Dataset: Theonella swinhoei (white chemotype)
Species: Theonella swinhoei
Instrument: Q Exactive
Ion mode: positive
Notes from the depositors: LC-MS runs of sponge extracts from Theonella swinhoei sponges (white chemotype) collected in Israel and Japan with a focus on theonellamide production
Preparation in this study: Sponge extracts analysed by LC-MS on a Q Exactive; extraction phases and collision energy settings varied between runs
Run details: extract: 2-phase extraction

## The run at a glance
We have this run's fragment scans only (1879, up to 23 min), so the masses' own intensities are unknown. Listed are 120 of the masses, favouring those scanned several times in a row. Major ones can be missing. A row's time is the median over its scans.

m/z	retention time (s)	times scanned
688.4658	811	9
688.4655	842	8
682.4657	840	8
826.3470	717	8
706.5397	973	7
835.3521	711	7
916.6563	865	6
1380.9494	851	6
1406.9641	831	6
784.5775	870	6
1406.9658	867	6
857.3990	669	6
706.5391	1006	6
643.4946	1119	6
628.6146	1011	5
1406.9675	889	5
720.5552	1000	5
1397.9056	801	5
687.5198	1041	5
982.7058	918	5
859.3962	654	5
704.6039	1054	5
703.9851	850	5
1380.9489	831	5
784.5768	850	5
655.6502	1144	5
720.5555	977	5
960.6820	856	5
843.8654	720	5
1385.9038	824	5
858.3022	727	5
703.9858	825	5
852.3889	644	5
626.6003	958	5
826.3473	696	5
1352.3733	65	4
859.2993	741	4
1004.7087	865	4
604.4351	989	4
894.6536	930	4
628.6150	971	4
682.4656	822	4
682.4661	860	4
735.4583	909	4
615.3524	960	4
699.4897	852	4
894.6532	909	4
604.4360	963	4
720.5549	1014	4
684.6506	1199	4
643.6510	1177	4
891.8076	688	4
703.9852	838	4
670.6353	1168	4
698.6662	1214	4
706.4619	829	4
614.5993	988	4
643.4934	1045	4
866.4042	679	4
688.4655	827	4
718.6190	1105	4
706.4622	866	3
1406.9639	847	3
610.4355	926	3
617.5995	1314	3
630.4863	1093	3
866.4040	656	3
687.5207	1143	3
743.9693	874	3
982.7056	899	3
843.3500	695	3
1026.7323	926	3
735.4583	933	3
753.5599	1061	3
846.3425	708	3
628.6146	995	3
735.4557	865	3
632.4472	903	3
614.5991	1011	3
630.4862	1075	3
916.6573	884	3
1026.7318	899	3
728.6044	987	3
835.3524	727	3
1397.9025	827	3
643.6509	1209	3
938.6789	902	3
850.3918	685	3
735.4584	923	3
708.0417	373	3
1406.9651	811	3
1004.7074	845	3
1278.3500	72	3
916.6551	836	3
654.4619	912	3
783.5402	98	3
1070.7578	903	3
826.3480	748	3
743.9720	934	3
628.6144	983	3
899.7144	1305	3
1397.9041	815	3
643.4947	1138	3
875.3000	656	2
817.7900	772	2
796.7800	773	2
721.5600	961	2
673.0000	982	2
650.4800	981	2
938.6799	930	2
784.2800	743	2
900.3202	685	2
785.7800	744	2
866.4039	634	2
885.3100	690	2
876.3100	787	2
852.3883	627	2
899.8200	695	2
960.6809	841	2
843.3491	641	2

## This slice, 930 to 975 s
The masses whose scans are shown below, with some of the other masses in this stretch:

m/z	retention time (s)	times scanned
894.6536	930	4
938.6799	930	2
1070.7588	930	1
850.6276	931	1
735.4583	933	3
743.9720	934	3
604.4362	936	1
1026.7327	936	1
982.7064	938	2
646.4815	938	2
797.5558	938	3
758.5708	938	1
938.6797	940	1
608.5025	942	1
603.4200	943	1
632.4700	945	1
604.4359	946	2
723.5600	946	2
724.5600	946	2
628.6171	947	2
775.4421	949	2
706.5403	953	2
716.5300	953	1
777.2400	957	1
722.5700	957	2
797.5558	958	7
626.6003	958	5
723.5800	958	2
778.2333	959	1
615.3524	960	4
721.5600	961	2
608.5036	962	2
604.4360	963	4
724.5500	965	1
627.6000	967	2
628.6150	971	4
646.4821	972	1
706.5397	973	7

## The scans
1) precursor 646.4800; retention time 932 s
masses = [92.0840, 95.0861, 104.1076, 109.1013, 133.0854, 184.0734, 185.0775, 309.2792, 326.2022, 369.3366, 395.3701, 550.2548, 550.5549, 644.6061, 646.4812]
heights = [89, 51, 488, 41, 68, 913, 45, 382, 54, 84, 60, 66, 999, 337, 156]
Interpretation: Best ion formula, uncertain: C35H69NO7P+. (p = 0.54).
Assigned peaks: 646.4812 = precursor | 369.3366 = C23H45O3+ | 309.2792 = C20H37O2+ | 184.0734 = C5H15NO4P+ | 109.1013 = C8H13+ | 104.1076 = C5H14NO+ | 95.0861 = C7H11+

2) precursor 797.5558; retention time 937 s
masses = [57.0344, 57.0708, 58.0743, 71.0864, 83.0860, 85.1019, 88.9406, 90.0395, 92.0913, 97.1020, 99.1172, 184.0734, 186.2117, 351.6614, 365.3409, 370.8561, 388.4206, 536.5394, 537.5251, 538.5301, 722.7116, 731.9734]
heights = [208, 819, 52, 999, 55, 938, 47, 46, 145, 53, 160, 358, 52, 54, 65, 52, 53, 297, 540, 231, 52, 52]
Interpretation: Fragments with one fitting formula: 99.1172 C7H15+, 97.1020 C7H13+, 85.1019 C6H13+, 83.0860 C6H11+, 71.0864 C5H11+, 57.0708 C4H9+, 57.0344 C3H5O+.

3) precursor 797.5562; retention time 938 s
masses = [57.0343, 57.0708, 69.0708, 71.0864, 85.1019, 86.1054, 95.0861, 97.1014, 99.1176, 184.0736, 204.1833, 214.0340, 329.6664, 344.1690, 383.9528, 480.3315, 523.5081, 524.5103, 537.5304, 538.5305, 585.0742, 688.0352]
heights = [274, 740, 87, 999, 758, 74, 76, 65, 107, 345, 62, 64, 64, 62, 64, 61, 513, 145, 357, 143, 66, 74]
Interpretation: Fragments with one fitting formula: 99.1176 C7H15+, 97.1014 C7H13+, 95.0861 C7H11+, 85.1019 C6H13+, 71.0864 C5H11+, 69.0708 C5H9+, 57.0708 C4H9+, 57.0343 C3H5O+.

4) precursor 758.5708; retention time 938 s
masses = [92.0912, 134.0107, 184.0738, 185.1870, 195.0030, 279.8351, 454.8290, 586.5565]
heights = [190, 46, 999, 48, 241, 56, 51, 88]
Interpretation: PC 34:2, C42H80NO8P, [M+H]+; phosphatidylcholine by its class-specific fragments.
Assigned peaks: 586.5565 = C39H72NO2+ | 184.0738 = C5H15NO4P+

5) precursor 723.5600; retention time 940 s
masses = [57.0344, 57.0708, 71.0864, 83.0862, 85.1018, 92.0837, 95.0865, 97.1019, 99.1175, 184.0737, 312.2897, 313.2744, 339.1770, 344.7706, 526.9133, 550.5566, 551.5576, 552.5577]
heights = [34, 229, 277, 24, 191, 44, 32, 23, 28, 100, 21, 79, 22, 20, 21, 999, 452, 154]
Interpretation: Fragments with one fitting formula: 85.1018 C6H13+, 71.0864 C5H11+.

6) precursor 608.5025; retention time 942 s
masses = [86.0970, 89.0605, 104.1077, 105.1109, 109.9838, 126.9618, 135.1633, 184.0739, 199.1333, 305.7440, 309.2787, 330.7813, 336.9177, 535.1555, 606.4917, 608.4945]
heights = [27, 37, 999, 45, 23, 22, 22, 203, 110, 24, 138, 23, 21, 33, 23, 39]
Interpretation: A weak lead: LPC O-25:0, C33H70NO6P, [M+H]+. (p = 0.51).
Assigned peaks: 309.2787 = C20H37O2+ | 199.1333 = C11H19O3+ | 184.0739 = C5H15NO4P+ | 104.1077 = C5H14NO+

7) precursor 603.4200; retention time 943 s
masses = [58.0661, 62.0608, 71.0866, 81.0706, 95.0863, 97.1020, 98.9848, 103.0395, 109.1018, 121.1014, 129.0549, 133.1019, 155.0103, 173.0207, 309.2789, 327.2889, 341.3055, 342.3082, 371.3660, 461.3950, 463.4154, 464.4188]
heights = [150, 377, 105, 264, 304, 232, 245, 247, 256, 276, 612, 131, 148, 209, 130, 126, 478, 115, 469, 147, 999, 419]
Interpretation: Fragments with one fitting formula: 133.1019 C10H13+, 129.0549 C6H9O3+, 121.1014 C9H13+, 109.1018 C8H13+, 103.0395 C4H7O3+, 97.1020 C7H13+, 95.0863 C7H11+, 81.0706 C6H9+, 62.0608 C2H8NO+.

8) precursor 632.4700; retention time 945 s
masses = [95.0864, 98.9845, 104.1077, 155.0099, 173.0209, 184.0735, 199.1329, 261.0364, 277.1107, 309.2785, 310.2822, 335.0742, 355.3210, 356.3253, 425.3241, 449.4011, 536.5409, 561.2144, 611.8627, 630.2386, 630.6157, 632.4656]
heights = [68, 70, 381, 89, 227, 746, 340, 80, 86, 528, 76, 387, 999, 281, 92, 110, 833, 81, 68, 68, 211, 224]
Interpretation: Fragments with one fitting formula: 104.1077 C5H14NO+, 95.0864 C7H11+. Possible markers: 104.1077 (choline).

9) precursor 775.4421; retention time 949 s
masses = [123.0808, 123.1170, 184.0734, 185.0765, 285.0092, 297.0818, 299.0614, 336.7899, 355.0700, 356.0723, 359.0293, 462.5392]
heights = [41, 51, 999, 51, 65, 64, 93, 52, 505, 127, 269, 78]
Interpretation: Reads as siloxane background ion. (p = 0.95)

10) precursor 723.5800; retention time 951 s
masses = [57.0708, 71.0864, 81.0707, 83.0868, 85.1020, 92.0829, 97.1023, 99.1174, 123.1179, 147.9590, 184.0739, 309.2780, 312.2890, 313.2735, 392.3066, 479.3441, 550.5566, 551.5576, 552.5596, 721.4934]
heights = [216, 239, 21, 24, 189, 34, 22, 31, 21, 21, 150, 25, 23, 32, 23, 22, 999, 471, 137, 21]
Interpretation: Fragments with one fitting formula: 85.1020 C6H13+, 71.0864 C5H11+, 57.0708 C4H9+.

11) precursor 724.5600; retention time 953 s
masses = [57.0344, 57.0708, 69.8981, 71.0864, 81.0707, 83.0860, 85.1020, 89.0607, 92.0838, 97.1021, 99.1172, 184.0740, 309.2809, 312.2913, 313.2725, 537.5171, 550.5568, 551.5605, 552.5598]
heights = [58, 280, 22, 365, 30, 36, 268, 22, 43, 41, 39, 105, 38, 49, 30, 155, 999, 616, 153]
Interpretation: Fragments with one fitting formula: 85.1020 C6H13+, 71.0864 C5H11+, 57.0344 C3H5O+.

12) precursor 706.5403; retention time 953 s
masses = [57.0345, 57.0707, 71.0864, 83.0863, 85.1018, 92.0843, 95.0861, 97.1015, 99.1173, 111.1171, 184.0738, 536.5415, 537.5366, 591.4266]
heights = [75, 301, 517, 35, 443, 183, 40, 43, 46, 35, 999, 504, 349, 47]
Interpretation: phosphatidylcholine; PC 30:0; C38H76NO8P; [M+H]+.
Assigned peaks: 536.5415 = C35H70NO2+ | 184.0738 = C5H15NO4P+ | 99.1173 = C7H15+ | 97.1015 = C7H13+ | 95.0861 = C7H11+ | 85.1018 = C6H13+ | 71.0864 = C5H11+ | 57.0707 = C4H9+ | 57.0345 = C3H5O+

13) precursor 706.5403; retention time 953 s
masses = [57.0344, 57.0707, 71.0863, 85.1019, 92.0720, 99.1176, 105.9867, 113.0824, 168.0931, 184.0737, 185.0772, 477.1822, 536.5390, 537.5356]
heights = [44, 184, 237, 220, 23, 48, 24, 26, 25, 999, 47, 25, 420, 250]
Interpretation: phosphatidylcholine; PC 30:0; C38H76NO8P; [M+H]+. Sum composition; the individual chains are not resolved.
Assigned peaks: 184.0737 = C5H15NO4P+ | 99.1176 = C7H15+ | 85.1019 = C6H13+ | 71.0863 = C5H11+ | 57.0707 = C4H9+ | 57.0344 = C3H5O+

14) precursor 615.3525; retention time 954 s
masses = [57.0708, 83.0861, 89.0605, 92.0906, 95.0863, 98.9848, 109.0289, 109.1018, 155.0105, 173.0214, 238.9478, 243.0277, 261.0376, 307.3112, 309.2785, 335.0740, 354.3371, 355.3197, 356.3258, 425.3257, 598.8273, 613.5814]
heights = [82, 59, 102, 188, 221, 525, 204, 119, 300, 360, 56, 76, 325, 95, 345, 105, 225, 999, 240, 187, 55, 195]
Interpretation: The ion is C28H56O12P+.

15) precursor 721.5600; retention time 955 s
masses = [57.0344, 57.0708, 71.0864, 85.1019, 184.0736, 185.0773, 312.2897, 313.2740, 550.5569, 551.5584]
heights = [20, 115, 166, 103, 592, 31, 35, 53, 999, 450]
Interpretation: Fragments with one fitting formula: 85.1019 C6H13+, 71.0864 C5H11+, 57.0708 C4H9+.

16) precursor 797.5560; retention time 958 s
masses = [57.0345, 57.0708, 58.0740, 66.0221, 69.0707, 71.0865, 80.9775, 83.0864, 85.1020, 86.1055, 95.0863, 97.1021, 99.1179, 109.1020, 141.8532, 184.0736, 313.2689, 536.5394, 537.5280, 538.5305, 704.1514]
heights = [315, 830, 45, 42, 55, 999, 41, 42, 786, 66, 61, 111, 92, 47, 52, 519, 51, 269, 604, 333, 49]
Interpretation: Fragments with one fitting formula: 99.1179 C7H15+, 97.1021 C7H13+, 95.0863 C7H11+, 85.1020 C6H13+, 71.0865 C5H11+, 69.0707 C5H9+, 57.0708 C4H9+.

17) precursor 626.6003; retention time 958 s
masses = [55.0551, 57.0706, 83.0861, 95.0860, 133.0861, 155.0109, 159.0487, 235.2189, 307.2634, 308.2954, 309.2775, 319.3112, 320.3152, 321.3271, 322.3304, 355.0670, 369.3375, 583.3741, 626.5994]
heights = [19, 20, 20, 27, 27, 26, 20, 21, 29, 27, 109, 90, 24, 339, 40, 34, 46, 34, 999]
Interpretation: Fragments with one fitting formula: 95.0860 C7H11+, 83.0861 C6H11+, 57.0706 C4H9+, 55.0551 C4H7+.

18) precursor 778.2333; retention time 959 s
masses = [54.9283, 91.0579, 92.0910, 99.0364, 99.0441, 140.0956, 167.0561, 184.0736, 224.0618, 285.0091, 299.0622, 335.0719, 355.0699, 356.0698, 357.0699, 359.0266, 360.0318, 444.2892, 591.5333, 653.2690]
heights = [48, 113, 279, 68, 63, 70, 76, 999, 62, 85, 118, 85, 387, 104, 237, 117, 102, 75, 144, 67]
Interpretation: Reads as siloxane background ion. This scan alone may not settle the call. (p = 0.84)

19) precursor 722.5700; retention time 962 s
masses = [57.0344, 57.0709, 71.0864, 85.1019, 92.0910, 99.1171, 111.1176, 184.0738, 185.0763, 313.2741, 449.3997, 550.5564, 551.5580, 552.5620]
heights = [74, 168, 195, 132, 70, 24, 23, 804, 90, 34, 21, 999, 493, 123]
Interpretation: Best ion formula, uncertain: C39H81NO8P+. (p = 0.54).
Assigned peaks: 550.5564 = C36H72NO2+ | 184.0738 = C5H15NO4P+ | 85.1019 = C6H13+ | 71.0864 = C5H11+ | 57.0709 = C4H9+ | 57.0344 = C3H5O+

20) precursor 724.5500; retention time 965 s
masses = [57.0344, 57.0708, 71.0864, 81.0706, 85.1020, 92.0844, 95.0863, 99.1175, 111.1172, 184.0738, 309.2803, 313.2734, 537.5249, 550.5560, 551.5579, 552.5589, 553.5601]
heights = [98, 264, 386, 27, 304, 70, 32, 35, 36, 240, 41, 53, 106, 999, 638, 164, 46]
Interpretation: Ranked ion formulas (unconfirmed): C45H74NO6+ 0.71. Under C45H74NO6+: fragments: 551.5579 C40H71+, 537.5249 C35H69O3+, 309.2803 C20H37O2+, 85.1020 C6H13+, 71.0864 C5H11+, 57.0708 C4H9+, 57.0344 C3H5O+.

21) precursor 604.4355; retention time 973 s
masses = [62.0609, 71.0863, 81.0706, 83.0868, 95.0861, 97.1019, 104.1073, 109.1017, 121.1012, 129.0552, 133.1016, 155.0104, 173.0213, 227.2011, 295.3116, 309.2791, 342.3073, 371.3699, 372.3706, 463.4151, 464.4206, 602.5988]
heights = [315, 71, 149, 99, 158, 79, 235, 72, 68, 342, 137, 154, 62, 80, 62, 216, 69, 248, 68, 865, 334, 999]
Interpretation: Fragments with one fitting formula: 133.1016 C10H13+, 129.0552 C6H9O3+, 121.1012 C9H13+, 109.1017 C8H13+, 104.1073 C5H14NO+, 97.1019 C7H13+, 95.0861 C7H11+, 81.0706 C6H9+, 71.0863 C5H11+, 62.0609 C2H8NO+. Possible markers: 104.1073 (choline).

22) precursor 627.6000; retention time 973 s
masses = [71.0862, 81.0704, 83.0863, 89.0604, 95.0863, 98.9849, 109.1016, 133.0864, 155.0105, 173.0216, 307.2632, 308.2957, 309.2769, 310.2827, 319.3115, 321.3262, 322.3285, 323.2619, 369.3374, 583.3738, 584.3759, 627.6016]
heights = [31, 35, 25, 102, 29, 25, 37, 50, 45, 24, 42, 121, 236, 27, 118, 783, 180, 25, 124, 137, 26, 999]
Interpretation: Fragments with one fitting formula: 133.0864 C6H13O3+, 89.0604 C4H9O2+.

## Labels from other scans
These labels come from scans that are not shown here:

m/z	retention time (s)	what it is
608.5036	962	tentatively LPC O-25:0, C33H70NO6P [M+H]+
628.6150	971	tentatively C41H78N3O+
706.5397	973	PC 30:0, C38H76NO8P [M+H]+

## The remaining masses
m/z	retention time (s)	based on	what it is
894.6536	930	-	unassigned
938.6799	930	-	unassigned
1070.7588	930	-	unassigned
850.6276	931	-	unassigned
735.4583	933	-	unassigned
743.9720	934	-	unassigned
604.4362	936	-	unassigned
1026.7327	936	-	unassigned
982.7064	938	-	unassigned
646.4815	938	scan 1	tentatively C35H69NO7P+
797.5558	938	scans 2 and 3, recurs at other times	unassigned (perhaps background, or a peak's tail)
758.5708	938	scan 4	PC 34:2, C42H80NO8P [M+H]+
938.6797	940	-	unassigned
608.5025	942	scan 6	tentatively LPC O-25:0, C33H70NO6P [M+H]+
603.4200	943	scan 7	unassigned
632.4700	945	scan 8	unassigned
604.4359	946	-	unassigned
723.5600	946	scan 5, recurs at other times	unassigned (perhaps background, or a peak's tail)
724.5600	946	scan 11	unassigned
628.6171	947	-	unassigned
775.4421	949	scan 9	probably a siloxane background ion
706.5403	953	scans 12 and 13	PC 30:0, C38H76NO8P [M+H]+
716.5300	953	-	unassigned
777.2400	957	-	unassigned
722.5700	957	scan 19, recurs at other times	tentatively C39H81NO8P+ (perhaps background, or a peak's tail)
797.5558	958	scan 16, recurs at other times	unassigned (perhaps background, or a peak's tail)
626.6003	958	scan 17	unassigned
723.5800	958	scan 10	unassigned
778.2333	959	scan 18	probably a siloxane background ion
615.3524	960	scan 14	probably C28H56O12P+
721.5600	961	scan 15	unassigned
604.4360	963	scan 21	unassigned
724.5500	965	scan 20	unassigned
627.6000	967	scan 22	unassigned
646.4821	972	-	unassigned